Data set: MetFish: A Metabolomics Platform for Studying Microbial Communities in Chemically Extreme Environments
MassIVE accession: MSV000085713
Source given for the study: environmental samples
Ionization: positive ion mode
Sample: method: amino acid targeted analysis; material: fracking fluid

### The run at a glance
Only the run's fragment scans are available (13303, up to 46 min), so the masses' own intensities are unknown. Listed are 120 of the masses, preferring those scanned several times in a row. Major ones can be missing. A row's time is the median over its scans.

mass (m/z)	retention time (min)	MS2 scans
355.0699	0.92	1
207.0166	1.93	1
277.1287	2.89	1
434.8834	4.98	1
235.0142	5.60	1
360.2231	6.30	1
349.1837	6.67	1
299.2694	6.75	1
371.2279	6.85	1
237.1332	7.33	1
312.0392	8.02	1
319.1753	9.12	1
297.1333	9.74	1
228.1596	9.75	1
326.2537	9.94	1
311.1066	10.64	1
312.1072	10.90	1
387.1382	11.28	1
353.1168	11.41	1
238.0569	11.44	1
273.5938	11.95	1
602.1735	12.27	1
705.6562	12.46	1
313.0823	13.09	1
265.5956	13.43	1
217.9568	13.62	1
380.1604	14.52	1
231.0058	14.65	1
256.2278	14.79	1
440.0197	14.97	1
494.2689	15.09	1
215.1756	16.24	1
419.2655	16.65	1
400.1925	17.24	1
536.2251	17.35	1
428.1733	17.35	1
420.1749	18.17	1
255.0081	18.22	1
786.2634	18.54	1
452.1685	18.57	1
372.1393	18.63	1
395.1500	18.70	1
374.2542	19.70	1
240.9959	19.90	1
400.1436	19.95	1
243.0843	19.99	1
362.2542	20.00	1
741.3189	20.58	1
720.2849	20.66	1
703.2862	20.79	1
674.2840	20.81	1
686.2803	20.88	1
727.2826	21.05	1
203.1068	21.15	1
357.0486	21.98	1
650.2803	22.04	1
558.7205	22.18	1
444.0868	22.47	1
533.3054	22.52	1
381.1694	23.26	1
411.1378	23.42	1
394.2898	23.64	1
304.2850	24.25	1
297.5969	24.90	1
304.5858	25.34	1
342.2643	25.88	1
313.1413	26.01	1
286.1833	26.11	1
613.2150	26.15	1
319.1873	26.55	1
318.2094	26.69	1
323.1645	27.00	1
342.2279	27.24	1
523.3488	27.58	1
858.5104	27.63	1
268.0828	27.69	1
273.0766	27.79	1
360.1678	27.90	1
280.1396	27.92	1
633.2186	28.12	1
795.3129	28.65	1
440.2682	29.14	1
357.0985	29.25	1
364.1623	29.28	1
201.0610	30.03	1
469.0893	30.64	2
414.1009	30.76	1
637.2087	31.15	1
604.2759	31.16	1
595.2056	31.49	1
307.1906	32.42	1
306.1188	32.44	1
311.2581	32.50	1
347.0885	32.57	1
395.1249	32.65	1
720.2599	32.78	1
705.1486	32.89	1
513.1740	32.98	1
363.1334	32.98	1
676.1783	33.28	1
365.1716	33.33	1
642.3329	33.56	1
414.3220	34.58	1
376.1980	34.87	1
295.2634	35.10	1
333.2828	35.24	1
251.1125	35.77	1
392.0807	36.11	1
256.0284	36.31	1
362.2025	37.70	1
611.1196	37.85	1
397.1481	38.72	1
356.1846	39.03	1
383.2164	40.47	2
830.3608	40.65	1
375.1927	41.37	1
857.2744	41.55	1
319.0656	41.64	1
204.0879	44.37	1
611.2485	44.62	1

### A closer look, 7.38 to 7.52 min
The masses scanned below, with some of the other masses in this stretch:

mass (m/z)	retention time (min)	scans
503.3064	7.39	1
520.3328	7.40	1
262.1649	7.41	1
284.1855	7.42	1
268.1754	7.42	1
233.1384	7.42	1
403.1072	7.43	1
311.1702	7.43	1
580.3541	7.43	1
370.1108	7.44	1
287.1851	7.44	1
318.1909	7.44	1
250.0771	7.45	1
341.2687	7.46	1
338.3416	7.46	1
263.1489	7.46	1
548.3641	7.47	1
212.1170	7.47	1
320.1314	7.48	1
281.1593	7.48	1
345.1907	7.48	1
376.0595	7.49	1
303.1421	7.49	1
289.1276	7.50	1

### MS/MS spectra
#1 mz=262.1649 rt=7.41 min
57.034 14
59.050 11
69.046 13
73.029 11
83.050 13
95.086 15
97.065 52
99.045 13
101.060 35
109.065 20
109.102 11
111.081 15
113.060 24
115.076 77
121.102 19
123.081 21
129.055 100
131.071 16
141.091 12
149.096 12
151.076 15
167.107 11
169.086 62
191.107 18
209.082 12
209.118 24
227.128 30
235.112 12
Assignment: Tentative composition C12H24NO5+. Estimated probability 0.57.
Fragment ions: 227.128 C12H19O4+; 209.118 C12H17O3+; 191.107 C12H15O2+; 169.086 C9H13O3+; 167.107 C10H15O2+; 151.076 C9H11O2+; 149.096 C10H13O+; 141.091 C8H13O2+; 131.071 C6H11O3+; 129.055 C6H9O3+; 123.081 C8H11O+; 121.102 C9H13+; 115.076 C6H11O2+; 113.060 C6H9O2+; 111.081 C7H11O+; 109.102 C8H13+; 109.065 C7H9O+; 101.060 C5H9O2+; 99.045 C5H7O2+; 97.065 C6H9O+; 95.086 C7H11+; 83.050 C5H7O+; 73.029 C3H5O2+; 59.050 C3H7O+; 57.034 C3H5O+

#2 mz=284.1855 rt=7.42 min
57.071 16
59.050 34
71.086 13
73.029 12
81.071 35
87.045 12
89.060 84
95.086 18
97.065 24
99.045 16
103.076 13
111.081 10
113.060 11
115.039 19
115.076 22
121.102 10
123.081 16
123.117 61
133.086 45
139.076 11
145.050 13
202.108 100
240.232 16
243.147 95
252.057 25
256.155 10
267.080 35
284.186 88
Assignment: Tentative composition C15H26NO4+. Estimated probability 0.81.
Fragment ions: 284.186 C15H26NO4+ precursor; 256.155 C13H22NO4+; 202.108 C9H16NO4+; 145.050 C6H9O4+; 139.076 C8H11O2+; 123.117 C9H15+; 123.081 C8H11O+; 121.102 C9H13+; 115.076 C6H11O2+; 115.039 C5H7O3+; 113.060 C6H9O2+; 111.081 C7H11O+; 103.076 C5H11O2+; 99.045 C5H7O2+; 97.065 C6H9O+; 95.086 C7H11+; 87.045 C4H7O2+; 81.071 C6H9+; 73.029 C3H5O2+; 71.086 C5H11+; 59.050 C3H7O+; 57.071 C4H9+

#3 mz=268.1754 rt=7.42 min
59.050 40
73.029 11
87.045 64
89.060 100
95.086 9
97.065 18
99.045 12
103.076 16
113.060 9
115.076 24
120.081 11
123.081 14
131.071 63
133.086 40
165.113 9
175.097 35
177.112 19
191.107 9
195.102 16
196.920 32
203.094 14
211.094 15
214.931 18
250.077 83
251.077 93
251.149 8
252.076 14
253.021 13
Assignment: Mass differences fit C3H9NO2 to 177.112. By mass alone: 133.086 C6H13O3+, 103.076 C5H11O2+, 97.065 C6H9O+, 95.086 C7H11+, 89.060 C4H9O2+, 59.050 C3H7O+. Formula: undetermined. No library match.

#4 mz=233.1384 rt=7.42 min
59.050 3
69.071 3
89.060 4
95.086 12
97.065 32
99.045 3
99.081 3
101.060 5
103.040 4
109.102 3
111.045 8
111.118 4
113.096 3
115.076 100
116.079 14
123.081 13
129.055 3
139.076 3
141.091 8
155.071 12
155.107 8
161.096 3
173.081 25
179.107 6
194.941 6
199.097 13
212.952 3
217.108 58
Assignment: Ion C11H21O5+, likely [M+H]+ of C11H20O5; structure open. Estimated probability 0.94.
Fragment ions: 217.108 C10H17O5+; 199.097 C10H15O4+; 179.107 C11H15O2+; 173.081 C8H13O4+; 155.107 C9H15O2+; 155.071 C8H11O3+; 141.091 C8H13O2+; 123.081 C8H11O+; 115.076 C6H11O2+; 111.045 C6H7O2+; 101.060 C5H9O2+; 97.065 C6H9O+; 95.086 C7H11+; 89.060 C4H9O2+

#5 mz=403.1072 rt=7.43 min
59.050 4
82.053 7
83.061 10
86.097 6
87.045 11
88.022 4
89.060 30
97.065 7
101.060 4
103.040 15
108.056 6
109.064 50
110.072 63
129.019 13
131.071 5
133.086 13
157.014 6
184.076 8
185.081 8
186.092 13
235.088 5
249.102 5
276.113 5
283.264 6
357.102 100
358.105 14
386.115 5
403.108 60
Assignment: Mass differences fit CH2O2 to 357.102. Ranked ion formulas (unconfirmed): C18H19N4O5S+, score 0.64. Top candidate: [M+H]+ of C18H18N4O5S. Assuming C18H19N4O5S+: assigned ions: 357.102 C17H17N4O3S+, 186.092 C12H12NO+, 185.081 C9H13O4+, 157.014 C6H5O5+, 131.071 C6H11O3+, 129.019 C5H5O4+, 110.072 C5H8N3+, 108.056 C5H6N3+, 103.040 C4H7O3+, 101.060 C5H9O2+, 97.065 C6H9O+, 88.022 C3H6NS+, 87.045 C4H7O2+, 86.097 C5H12N+, 83.061 C4H7N2+, 59.050 C3H7O+. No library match.

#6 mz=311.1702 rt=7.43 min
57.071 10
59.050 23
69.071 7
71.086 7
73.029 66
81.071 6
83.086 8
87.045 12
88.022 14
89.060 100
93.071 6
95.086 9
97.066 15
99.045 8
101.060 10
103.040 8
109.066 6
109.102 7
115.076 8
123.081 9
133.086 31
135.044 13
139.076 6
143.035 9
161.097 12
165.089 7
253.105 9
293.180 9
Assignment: Tentative composition C13H27O8+. Estimated probability 0.81.
Fragment ions: 161.097 C11H13O+; 143.035 C6H7O4+; 139.076 C8H11O2+; 135.044 C8H7O2+; 133.086 C6H13O3+; 123.081 C8H11O+; 115.076 C6H11O2+; 109.102 C8H13+; 109.066 C7H9O+; 103.040 C4H7O3+; 101.060 C5H9O2+; 99.045 C5H7O2+; 97.066 C6H9O+; 95.086 C7H11+; 93.071 C7H9+; 89.060 C4H9O2+; 87.045 C4H7O2+; 83.086 C6H11+; 81.071 C6H9+; 73.029 C3H5O2+; 71.086 C5H11+; 69.071 C5H9+; 59.050 C3H7O+; 57.071 C4H9+
Possible structures for C13H26O8 [M+H]+ (probability): O=C(O)CCOCCOCCOCCOCCOCCO, p=0.13; COC(=O)COCCOCCOCCOCCOCCO, p=0.05; something else, p=0.82

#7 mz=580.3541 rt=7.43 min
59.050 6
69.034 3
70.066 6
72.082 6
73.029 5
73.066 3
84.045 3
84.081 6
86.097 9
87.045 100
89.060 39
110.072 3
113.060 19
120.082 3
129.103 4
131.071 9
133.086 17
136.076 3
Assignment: Tentative composition C24H54NO14+. Estimated probability 0.66. Class: Organooxygen compounds.
Fragment ions: 133.086 C6H13O3+; 131.071 C6H11O3+; 113.060 C6H9O2+; 89.060 C4H9O2+; 87.045 C4H7O2+; 73.029 C3H5O2+; 59.050 C3H7O+
Possible structures for C24H50O14 [M+NH4]+ (probability): OCCOCCOCCOCCOCCOCCOCCOCCOCCOCCOCCOCCOO, p=0.20; OCCOCCOCCOCCOCCOCCOOCCOCCOCCOCCOCCOCCO, p=0.04; something else, p=0.76

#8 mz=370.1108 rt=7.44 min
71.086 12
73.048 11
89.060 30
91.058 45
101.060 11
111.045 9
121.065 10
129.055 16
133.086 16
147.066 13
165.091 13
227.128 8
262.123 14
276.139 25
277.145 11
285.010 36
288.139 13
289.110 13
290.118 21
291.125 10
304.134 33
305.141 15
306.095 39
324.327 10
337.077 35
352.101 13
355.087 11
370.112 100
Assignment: Mass differences fit H2O to 352.101, CH2O2 + H2O to 306.095. Ranked ion formulas (unconfirmed): C20H20NO4S+, score 0.88. Top candidate: [M+H]+ of C20H19NO4S. Assuming C20H20NO4S+: peaks explained: 352.101 C20H18NO3S+, 306.095 C19H16NOS+, 304.134 C20H18NO2+, 288.139 C20H18NO+, 276.139 C19H18NO+, 262.123 C18H16NO+, 165.091 C10H13O2+, 147.066 C6H11O4+, 129.055 C6H9O3+, 121.065 C8H9O+, 111.045 C6H7O2+, 101.060 C5H9O2+, 91.058 C4H11S+, 71.086 C5H11+. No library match.

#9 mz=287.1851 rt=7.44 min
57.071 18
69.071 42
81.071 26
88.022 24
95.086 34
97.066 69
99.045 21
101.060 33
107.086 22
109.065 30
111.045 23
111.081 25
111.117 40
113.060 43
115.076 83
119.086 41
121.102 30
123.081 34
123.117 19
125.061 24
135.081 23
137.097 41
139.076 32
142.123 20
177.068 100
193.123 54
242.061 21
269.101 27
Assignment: By mass alone: 137.097 C9H13O+, 125.061 C7H9O2+, 123.117 C9H15+, 123.081 C8H11O+, 121.102 C9H13+, 119.086 C9H11+, 115.076 C6H11O2+, 113.060 C6H9O2+, 111.117 C8H15+, 111.081 C7H11O+, 111.045 C6H7O2+, 109.065 C7H9O+, 107.086 C8H11+, 101.060 C5H9O2+, 99.045 C5H7O2+, 97.066 C6H9O+, 95.086 C7H11+, 81.071 C6H9+, 69.071 C5H9+, 57.071 C4H9+. Formula: undetermined. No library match.

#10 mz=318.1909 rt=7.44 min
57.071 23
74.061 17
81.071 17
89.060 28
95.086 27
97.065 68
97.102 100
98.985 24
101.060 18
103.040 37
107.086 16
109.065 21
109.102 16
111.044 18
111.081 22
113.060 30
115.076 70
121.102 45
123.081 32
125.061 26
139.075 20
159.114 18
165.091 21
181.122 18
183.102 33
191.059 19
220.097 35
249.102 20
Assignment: Tentative composition C15H28NO6+. Estimated probability 0.57.
Fragment ions: 220.097 C12H14NO3+; 183.102 C10H15O3+; 181.122 C11H17O2+; 165.091 C10H13O2+; 139.075 C8H11O2+; 125.061 C7H9O2+; 123.081 C8H11O+; 121.102 C9H13+; 115.076 C6H11O2+; 113.060 C6H9O2+; 111.081 C7H11O+; 111.044 C6H7O2+; 109.102 C8H13+; 109.065 C7H9O+; 107.086 C8H11+; 103.040 C4H7O3+; 101.060 C5H9O2+; 97.102 C7H13+; 97.065 C6H9O+; 95.086 C7H11+; 89.060 C4H9O2+; 81.071 C6H9+; 74.061 C3H8NO+; 57.071 C4H9+

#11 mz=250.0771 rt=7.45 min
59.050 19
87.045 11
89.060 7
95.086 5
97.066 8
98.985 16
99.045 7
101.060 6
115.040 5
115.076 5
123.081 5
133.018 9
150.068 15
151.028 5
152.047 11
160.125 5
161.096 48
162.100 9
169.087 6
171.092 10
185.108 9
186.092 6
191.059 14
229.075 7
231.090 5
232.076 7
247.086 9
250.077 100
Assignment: By mass alone: 169.087 C9H13O3+, 89.060 C4H9O2+, 87.045 C4H7O2+, 59.050 C3H7O+. Formula: undetermined. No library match.

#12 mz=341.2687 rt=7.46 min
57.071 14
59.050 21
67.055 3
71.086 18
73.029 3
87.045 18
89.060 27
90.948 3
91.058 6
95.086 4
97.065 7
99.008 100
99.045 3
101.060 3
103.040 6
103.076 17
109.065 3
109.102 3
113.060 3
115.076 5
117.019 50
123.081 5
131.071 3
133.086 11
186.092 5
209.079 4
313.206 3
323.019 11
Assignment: Ion C20H37O4+, likely [M+H]+ of C20H36O4; structure open. Estimated probability 0.98.
Fragment ions: 123.081 C8H11O+; 117.019 C4H5O4+; 115.076 C6H11O2+; 103.076 C5H11O2+; 103.040 C4H7O3+; 99.008 C4H3O3+; 97.065 C6H9O+; 87.045 C4H7O2+; 71.086 C5H11+; 59.050 C3H7O+; 57.071 C4H9+

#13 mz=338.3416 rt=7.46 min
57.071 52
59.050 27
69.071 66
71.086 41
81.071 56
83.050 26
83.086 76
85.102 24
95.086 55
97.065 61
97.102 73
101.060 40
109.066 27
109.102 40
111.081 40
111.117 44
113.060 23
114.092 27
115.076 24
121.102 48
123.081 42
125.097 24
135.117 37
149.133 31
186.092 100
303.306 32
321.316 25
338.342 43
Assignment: The ion is C22H44NO+. Estimated probability 1.00.
Fragment ions: 338.342 C22H44NO+ precursor; 321.316 C22H41O+; 303.306 C22H39+; 149.133 C11H17+; 135.117 C10H15+; 125.097 C8H13O+; 123.081 C8H11O+; 121.102 C9H13+; 114.092 C6H12NO+; 111.117 C8H15+; 111.081 C7H11O+; 109.102 C8H13+; 109.066 C7H9O+; 97.102 C7H13+; 97.065 C6H9O+; 95.086 C7H11+; 85.102 C6H13+; 83.086 C6H11+; 83.050 C5H7O+; 81.071 C6H9+; 71.086 C5H11+; 69.071 C5H9+; 59.050 C3H7O+; 57.071 C4H9+

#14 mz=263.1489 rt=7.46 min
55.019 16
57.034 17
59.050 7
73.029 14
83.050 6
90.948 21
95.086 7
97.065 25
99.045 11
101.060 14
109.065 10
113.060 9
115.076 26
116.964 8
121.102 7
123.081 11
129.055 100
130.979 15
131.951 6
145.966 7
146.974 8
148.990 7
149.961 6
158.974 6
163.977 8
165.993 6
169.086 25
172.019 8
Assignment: Tentative composition C12H23O6+. Estimated probability 0.85.
Fragment ions: 169.086 C9H13O3+; 129.055 C6H9O3+; 123.081 C8H11O+; 121.102 C9H13+; 115.076 C6H11O2+; 113.060 C6H9O2+; 109.065 C7H9O+; 101.060 C5H9O2+; 99.045 C5H7O2+; 97.065 C6H9O+; 95.086 C7H11+; 83.050 C5H7O+; 73.029 C3H5O2+; 59.050 C3H7O+; 57.034 C3H5O+; 55.019 C3H3O+
Possible structures for C12H22O6 [M+H]+ (probability): Etoglucid, C(COCCOCC1CO1)OCCOCC1CO1, p=0.46; 1,2:5,6-Di-O-isopropylidene-glucitol, CC1(C)OCC(C(O)C(O)C2COC(C)(C)O2)O1, p=0.03; something else, p=0.51

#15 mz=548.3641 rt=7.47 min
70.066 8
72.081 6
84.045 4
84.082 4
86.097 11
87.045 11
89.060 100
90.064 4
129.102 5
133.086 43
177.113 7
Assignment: Tentative composition C24H54NO12+. Estimated probability 0.66.
Fragment ions: 177.113 C8H17O4+; 133.086 C6H13O3+; 89.060 C4H9O2+; 87.045 C4H7O2+; 86.097 C5H12N+; 84.082 C5H10N+; 72.081 C4H10N+; 70.066 C4H8N+

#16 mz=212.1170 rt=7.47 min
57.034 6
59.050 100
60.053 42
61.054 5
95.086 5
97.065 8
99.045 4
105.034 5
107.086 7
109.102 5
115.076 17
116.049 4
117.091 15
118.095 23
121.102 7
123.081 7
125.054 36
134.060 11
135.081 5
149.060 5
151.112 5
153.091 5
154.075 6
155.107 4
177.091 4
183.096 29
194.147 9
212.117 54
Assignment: By mass alone: 121.102 C9H13+, 117.091 C6H13O2+, 109.102 C8H13+, 107.086 C8H11+, 95.086 C7H11+, 59.050 C3H7O+. Formula: undetermined. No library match.

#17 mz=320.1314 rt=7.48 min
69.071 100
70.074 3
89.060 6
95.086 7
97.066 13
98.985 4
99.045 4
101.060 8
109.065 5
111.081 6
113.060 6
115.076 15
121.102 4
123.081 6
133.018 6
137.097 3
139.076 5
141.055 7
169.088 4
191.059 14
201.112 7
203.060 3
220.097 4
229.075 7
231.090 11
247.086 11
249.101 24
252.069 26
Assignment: Mass differences fit C5H8 to 252.069. By mass alone: 141.055 C7H9O3+, 123.081 C8H11O+, 115.076 C6H11O2+, 113.060 C6H9O2+, 111.081 C7H11O+, 101.060 C5H9O2+, 97.066 C6H9O+, 95.086 C7H11+, 89.060 C4H9O2+, 69.071 C5H9+. Ranked ion formulas (unconfirmed): C17H22NO3S+, score 0.28. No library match.

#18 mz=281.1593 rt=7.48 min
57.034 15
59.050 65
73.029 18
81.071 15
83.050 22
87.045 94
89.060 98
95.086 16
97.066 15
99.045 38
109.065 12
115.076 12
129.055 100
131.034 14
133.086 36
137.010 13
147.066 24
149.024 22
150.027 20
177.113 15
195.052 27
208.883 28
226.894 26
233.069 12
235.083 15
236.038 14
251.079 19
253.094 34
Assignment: Tentative composition C12H25O7+. Estimated probability 0.79.
Fragment ions: 177.113 C8H17O4+; 147.066 C6H11O4+; 133.086 C6H13O3+; 131.034 C5H7O4+; 129.055 C6H9O3+; 115.076 C6H11O2+; 109.065 C7H9O+; 99.045 C5H7O2+; 97.066 C6H9O+; 95.086 C7H11+; 89.060 C4H9O2+; 87.045 C4H7O2+; 83.050 C5H7O+; 81.071 C6H9+; 73.029 C3H5O2+; 59.050 C3H7O+; 57.034 C3H5O+
Possible structures for C12H24O7 [M+H]+ (probability): OCCOCCOC=COCCOCCOCCO, p=0.08; COC(=O)CCOCCOCCOCCOCCO, p=0.03; something else, p=0.89

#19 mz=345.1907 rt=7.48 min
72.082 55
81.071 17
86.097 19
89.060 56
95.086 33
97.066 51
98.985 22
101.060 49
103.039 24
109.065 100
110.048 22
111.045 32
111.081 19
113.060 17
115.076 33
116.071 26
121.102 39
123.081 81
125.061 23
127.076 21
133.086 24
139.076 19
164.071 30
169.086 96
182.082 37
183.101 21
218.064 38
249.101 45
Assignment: By mass alone: 133.086 C6H13O3+, 127.076 C7H11O2+, 125.061 C7H9O2+, 123.081 C8H11O+, 121.102 C9H13+, 116.071 C5H10NO2+, 115.076 C6H11O2+, 113.060 C6H9O2+, 111.081 C7H11O+, 111.045 C6H7O2+, 109.065 C7H9O+, 103.039 C4H7O3+, 101.060 C5H9O2+, 97.066 C6H9O+, 95.086 C7H11+, 89.060 C4H9O2+, 86.097 C5H12N+, 81.071 C6H9+, 72.082 C4H10N+. Formula: undetermined. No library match.

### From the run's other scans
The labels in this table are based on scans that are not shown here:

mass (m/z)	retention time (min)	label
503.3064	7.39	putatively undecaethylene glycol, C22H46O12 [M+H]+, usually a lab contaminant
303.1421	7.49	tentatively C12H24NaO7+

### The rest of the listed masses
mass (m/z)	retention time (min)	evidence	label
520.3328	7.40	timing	probably [M+NH4]+ of the molecule that gives 503.3064 (putatively undecaethylene glycol), usually a lab contaminant
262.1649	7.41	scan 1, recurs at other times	tentatively C12H24NO5+ (perhaps background, or a peak's tail)
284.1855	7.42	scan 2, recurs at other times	tentatively C15H26NO4+ (perhaps background, or a peak's tail)
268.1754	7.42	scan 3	unassigned
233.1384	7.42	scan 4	probably C11H20O5 [M+H]+
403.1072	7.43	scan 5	unassigned
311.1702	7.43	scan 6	tentatively C13H27O8+
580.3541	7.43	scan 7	tentatively C24H54NO14+
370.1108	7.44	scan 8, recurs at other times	unassigned (perhaps background, or a peak's tail)
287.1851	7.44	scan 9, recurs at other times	unassigned (perhaps background, or a peak's tail)
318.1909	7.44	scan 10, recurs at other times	tentatively C15H28NO6+ (perhaps background, or a peak's tail)
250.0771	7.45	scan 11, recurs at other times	unassigned (perhaps background, or a peak's tail)
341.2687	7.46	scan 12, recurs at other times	probably C20H36O4 [M+H]+ (perhaps background, or a peak's tail)
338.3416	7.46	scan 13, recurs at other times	C22H44NO+ (perhaps background, or a peak's tail)
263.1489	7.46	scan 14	tentatively C12H23O6+
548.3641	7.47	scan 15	tentatively C24H54NO12+
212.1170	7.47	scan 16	unassigned
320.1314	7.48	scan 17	unassigned
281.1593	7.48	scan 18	tentatively C12H25O7+
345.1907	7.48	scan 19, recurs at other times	unassigned (perhaps background, or a peak's tail)
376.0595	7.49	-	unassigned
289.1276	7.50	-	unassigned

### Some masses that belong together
- At 7.39 min, 2 masses probably come from one molecule, putatively undecaethylene glycol (C22H46O12), usually a lab contaminant: 503.3064 [M+H]+ and 520.3328 [M+NH4]+.